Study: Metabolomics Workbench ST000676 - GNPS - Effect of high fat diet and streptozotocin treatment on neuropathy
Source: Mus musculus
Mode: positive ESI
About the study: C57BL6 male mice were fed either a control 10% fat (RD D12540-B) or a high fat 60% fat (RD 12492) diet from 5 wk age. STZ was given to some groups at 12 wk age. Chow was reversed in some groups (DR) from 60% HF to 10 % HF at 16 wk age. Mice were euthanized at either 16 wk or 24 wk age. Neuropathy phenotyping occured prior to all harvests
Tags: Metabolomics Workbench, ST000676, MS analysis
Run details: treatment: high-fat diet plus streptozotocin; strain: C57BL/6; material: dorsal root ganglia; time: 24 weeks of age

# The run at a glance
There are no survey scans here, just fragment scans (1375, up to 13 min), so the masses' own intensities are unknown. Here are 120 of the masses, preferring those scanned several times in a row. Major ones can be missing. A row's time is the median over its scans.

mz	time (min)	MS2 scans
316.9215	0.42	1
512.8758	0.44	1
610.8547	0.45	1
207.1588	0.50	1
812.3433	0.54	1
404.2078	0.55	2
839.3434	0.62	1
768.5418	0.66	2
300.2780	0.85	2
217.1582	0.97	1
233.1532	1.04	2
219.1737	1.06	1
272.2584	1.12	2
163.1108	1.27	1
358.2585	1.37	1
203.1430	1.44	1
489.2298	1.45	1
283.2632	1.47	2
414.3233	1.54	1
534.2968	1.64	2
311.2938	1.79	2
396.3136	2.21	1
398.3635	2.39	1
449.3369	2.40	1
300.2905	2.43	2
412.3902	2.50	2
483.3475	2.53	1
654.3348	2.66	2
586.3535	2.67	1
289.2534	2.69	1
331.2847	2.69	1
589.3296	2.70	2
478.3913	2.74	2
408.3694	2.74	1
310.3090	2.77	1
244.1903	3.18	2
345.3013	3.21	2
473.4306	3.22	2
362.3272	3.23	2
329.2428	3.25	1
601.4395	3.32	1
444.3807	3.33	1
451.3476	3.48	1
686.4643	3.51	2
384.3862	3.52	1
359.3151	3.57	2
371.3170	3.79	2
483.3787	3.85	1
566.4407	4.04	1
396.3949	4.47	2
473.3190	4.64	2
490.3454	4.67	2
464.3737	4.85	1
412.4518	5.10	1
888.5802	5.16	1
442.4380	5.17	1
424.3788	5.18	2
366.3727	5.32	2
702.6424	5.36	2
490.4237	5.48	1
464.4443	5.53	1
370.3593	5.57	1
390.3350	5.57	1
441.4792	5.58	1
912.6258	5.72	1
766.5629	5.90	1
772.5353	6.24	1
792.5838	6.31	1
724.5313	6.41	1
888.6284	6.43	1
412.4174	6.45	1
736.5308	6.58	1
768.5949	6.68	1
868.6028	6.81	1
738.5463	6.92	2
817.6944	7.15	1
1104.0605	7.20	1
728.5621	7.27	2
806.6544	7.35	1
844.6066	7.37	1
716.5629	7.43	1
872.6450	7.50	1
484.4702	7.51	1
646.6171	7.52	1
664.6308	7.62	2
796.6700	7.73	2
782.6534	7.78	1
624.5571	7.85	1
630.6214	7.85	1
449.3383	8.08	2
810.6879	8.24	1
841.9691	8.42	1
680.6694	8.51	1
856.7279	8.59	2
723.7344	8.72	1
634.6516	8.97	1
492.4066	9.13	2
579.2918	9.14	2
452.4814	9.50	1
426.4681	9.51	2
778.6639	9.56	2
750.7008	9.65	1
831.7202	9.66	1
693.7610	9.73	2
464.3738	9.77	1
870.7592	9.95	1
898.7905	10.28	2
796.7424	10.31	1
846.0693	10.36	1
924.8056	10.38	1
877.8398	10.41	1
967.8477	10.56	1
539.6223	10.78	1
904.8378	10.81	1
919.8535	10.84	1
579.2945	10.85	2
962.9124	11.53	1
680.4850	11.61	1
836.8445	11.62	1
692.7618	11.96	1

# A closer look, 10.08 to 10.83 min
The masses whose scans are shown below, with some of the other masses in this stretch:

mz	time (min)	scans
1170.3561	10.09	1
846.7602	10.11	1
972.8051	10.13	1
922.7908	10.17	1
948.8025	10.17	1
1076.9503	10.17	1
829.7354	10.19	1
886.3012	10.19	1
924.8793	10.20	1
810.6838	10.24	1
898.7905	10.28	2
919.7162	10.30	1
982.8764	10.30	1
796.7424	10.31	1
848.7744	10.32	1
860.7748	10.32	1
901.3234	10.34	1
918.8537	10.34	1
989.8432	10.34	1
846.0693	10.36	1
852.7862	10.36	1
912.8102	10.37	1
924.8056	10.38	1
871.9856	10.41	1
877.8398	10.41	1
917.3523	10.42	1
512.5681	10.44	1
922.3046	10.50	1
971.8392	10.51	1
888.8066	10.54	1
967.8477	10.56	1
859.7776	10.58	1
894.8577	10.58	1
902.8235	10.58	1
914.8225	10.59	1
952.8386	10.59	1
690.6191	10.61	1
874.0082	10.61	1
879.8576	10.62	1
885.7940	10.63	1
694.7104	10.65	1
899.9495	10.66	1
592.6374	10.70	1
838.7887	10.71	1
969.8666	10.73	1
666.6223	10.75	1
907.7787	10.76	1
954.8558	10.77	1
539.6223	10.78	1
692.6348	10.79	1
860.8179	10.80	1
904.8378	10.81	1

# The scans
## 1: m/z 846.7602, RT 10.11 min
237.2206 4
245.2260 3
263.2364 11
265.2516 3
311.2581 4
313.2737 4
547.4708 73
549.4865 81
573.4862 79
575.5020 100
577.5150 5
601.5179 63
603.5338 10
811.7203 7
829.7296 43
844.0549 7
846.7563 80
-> Level 3: TG 50:3 | C53H96O6 | [M+NH4]+. Sum composition; the individual chains are not resolved.
Peak assignments: 237.2206: C16H29O+; 263.2364: C18H31O+; 547.4708: C35H63O4+; 549.4865: C35H65O4+; 573.4862: C37H65O4+; 575.5020: C37H67O4+; 577.5150: C37H69O4+; 601.5179: C39H69O4+; 603.5338: C39H71O4+; 811.7203: C53H95O5+ loss of H2O + NH3; 829.7296: C53H97O6+ loss of NH3; 846.7563: precursor

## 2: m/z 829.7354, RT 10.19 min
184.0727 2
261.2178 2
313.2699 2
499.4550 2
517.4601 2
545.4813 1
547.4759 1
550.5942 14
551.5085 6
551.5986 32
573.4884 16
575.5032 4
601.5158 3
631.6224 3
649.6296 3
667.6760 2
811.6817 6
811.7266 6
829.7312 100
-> Comes out with scan 1, and the two masses fit one molecule, C53H96O6, as [M+NH4]+ there and [M+H]+ here. That would make the ion C53H97O6+.

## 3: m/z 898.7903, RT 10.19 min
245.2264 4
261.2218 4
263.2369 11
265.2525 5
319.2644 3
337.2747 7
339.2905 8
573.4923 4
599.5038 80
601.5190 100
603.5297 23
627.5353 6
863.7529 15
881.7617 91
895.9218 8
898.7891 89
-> triacylglycerol; TG 54:5; C57H100O6; [M+NH4]+.
Peak assignments: 245.2264: C18H29+; 261.2218: C18H29O+; 263.2369: C18H31O+; 265.2525: C18H33O+; 337.2747: C21H37O3+; 339.2905: C21H39O3+; 599.5038: C39H67O4+; 601.5190: C39H69O4+; 627.5353: C41H71O4+; 863.7529: C57H99O5+ loss of H2O + NH3; 881.7617: C57H101O6+ loss of NH3; 898.7891: precursor

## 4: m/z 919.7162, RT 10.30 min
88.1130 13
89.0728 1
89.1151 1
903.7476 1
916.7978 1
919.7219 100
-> Appears at about the same time as scan 3, and the two masses fit one molecule, C57H100O6, as [M+NH4]+ there and [M+K]+ here. So this ion is probably C57H100KO6+.

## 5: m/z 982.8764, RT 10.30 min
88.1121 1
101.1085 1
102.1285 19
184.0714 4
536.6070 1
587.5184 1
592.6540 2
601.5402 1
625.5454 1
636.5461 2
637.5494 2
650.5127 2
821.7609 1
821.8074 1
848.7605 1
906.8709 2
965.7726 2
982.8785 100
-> Ion formula C63H116NO6+; adduct and structure open. (p = 0.95). Likely class: Glycerolipids. A better scan would help confirm this.
Peak assignments: 601.5402: C36H73O6+; 821.7609: C52H101O6+; 821.8074: C57H105O2+; 906.8709: C61H112NO3+ loss of C2H4O3; 982.8785: precursor

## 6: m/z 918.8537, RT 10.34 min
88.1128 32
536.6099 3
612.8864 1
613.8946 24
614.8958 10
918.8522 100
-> Best ion formula, uncertain: C58H112NO6+.

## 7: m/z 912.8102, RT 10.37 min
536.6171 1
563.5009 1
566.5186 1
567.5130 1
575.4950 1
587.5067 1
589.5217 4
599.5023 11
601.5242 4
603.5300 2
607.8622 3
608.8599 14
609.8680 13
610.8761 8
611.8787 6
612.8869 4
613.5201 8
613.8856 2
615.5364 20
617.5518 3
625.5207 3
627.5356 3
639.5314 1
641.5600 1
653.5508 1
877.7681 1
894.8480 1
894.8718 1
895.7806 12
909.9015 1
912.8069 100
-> Best ion formula, uncertain: C58H106NO6+. (p = 0.89).
Peak assignments: 536.6171: C37H78N+; 589.5217: C38H69O4+; 599.5023: C39H67O4+; 613.5201: C40H69O4+; 615.5364: C40H71O4+; 617.5518: C40H73O4+; 625.5207: C41H69O4+; 627.5356: C41H71O4+; 639.5314: C42H71O4+; 877.7681: C58H101O5+ loss of H2O + NH3; 895.7806: C58H103O6+ loss of NH3; 912.8069: precursor

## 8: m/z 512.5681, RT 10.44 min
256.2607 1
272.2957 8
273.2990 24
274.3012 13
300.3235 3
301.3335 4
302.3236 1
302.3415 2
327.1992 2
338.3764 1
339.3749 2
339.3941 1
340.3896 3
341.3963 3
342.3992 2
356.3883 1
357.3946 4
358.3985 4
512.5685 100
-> Best ion formula, uncertain: C34H72NO+. The selected precursor is its M+2 isotope peak.

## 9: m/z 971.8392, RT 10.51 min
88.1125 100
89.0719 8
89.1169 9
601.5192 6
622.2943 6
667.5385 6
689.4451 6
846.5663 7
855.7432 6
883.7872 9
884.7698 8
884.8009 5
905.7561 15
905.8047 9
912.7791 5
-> By mass alone: 89.0719 C3H9N2O+, 88.1125 C5H14N+. No confident formula. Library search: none.

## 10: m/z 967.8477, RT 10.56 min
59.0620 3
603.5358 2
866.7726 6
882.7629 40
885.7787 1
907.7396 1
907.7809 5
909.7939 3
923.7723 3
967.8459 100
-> Best ion formula, uncertain: C61H111N2O6+. This ion alone may not settle the call. (p = 0.65).
Peak assignments: 603.5358: C39H71O4+; 866.7726: C60H100NO2+; 909.7939: C59H105O6+ loss of C2H6N2; 967.8459: precursor

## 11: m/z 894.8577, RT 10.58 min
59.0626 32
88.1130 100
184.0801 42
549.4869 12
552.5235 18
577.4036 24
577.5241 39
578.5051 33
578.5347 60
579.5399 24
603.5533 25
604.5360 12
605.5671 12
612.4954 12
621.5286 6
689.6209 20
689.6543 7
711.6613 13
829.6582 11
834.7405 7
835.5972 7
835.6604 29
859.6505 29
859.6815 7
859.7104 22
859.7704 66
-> Ion formula C56H112NO6+; adduct and structure open. A better scan would help confirm this.

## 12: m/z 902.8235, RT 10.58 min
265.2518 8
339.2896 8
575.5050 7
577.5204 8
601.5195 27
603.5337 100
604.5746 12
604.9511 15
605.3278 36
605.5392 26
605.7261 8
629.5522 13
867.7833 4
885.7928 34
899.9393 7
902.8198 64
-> Ion formula C57H108NO6+; adduct and structure open. (p = 1.00).
Peak assignments: 265.2518: C18H33O+; 339.2896: C21H39O3+; 575.5050: C37H67O4+; 577.5204: C37H69O4+; 601.5195: C39H69O4+; 603.5337: C39H71O4+; 605.5392: C38H71NO4+•; 629.5522: C41H73O4+; 885.7928: C57H105O6+ loss of NH3; 902.8198: precursor

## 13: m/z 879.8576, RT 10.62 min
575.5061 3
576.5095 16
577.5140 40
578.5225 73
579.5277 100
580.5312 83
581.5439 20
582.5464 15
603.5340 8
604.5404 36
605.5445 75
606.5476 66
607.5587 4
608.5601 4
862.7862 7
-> Best ion formula, uncertain: C56H112NO5+. The selected precursor is its M+1 isotope peak.

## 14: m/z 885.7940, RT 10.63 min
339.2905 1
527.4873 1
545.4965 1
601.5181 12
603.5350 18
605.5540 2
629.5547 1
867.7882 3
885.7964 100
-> Best ion formula, uncertain: C57H105O6+.
Peak assignments: 545.4965: C36H65O3+; 601.5181: C39H69O4+; 603.5350: C39H71O4+; 605.5540: C39H73O4+; 629.5547: C41H73O4+; 885.7964: precursor

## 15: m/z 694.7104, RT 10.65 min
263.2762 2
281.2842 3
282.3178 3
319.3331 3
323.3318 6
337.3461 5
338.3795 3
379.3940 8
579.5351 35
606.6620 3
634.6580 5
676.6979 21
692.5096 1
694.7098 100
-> Best ion formula, uncertain: C45H92NO3+. (p = 0.78).
Peak assignments: 281.2842: C19H37O+; 323.3318: C22H43O+; 337.3461: C23H45O+; 338.3795: C23H48N+; 379.3940: C26H51O+; 676.6979: C45H90NO2+ loss of H2O; 694.7098: precursor

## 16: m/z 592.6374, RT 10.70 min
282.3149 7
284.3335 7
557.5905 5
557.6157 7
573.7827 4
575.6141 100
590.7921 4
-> Ion formula C40H82NO+; adduct and structure open. (p = 0.98).
Peak assignments: 282.3149: C19H40N+; 575.6141: C40H79O+ loss of NH3

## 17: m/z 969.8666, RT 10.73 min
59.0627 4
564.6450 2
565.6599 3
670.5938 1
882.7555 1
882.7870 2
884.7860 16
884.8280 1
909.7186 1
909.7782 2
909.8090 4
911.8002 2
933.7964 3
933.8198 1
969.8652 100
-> Ion formula C61H113N2O6+; adduct and structure open. This ion alone may not settle the call. (p = 0.92).
Peak assignments: 564.6450: C39H82N+; 670.5938: C40H80NO6+; 882.7555: C56H100NO6+ loss of C5H13N; 882.7870: C57H104NO5+ loss of C4H9NO; 884.7860: C60H102NO3+; 909.7782: C58H103NO6+•; 909.8090: C58H105N2O5+ loss of C3H8O; 911.8002: C59H107O6+ loss of C2H6N2; 969.8652: precursor

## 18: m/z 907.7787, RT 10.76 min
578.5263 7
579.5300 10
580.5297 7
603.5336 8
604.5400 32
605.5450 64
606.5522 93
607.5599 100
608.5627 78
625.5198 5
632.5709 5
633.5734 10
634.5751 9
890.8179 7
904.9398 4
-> Best ion formula, uncertain: C57H104NaO6+.
Peak assignments: 579.5300: C35H72NaO4+; 605.5450: C37H74NaO4+; 607.5599: C37H76NaO4+

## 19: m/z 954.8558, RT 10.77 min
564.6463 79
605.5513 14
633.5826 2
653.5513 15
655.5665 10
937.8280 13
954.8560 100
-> Ion formula C61H112NO6+; adduct and structure open. (p = 0.99). Likely class: Glycerolipids.
Peak assignments: 564.6463: C39H82N+; 605.5513: C39H73O4+; 653.5513: C43H73O4+; 655.5665: C43H75O4+; 937.8280: C61H109O6+ loss of NH3; 954.8560: precursor

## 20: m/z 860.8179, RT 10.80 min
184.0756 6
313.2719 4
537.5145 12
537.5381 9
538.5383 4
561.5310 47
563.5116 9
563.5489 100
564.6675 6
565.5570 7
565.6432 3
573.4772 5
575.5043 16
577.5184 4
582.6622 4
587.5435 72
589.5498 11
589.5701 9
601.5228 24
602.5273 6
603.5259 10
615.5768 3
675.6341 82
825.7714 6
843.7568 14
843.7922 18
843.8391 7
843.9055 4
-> Best ion formula, uncertain: C55H106NO5+. A better scan would help confirm this.

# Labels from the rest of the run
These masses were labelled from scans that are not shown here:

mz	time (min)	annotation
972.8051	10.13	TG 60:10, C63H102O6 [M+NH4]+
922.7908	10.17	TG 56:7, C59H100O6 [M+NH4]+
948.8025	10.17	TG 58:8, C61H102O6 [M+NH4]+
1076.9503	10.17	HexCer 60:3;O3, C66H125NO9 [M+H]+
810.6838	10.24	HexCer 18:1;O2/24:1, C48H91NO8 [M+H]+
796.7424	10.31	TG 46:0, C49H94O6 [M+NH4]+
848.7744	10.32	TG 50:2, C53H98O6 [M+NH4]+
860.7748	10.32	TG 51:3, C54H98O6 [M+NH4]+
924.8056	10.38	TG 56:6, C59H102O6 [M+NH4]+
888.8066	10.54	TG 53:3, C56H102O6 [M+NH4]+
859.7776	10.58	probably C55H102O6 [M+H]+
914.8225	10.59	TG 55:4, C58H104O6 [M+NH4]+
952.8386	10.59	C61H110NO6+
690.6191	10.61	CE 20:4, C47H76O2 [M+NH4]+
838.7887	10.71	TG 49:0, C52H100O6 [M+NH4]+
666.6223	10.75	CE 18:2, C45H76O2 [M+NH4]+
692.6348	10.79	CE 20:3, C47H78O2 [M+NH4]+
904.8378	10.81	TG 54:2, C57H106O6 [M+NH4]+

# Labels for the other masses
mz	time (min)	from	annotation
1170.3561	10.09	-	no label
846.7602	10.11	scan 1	TG 50:3, C53H96O6 [M+NH4]+
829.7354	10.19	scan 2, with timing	probably [M+H]+ of the molecule that gives 846.7602 (TG 50:3)
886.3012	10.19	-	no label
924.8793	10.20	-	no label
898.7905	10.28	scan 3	TG 54:5, C57H100O6 [M+NH4]+
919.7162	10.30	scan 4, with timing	probably [M+K]+ of the molecule that gives 898.7905 (TG 54:5)
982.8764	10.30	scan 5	probably C63H116NO6+
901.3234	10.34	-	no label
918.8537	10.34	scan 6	tentatively C58H112NO6+
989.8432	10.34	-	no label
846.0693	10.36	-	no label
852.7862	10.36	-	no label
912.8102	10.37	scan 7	tentatively C58H106NO6+
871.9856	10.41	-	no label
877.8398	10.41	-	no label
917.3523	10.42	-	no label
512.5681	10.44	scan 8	perhaps an isotope peak of C34H72NO+
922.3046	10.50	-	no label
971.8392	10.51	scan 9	no label
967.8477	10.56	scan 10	tentatively C61H111N2O6+
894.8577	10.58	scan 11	probably C56H112NO6+
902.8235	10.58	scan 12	C57H108NO6+
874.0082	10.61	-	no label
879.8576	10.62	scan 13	perhaps an isotope peak of C56H112NO5+
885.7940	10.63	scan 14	tentatively C57H105O6+
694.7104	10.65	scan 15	tentatively C45H92NO3+
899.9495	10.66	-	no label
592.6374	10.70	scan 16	C40H82NO+
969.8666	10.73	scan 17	probably C61H113N2O6+
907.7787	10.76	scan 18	tentatively C57H104NaO6+
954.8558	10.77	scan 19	C61H112NO6+
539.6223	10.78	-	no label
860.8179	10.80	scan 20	tentatively C55H106NO5+

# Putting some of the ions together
- At 10.11 min, 2 masses probably come from one molecule, TG 50:3 (C53H96O6): 846.7602 [M+NH4]+ and 829.7354 [M+H]+.
- At 10.28 min, 2 masses probably come from one molecule, TG 54:5 (C57H100O6): 898.7905 [M+NH4]+ and 919.7162 [M+K]+.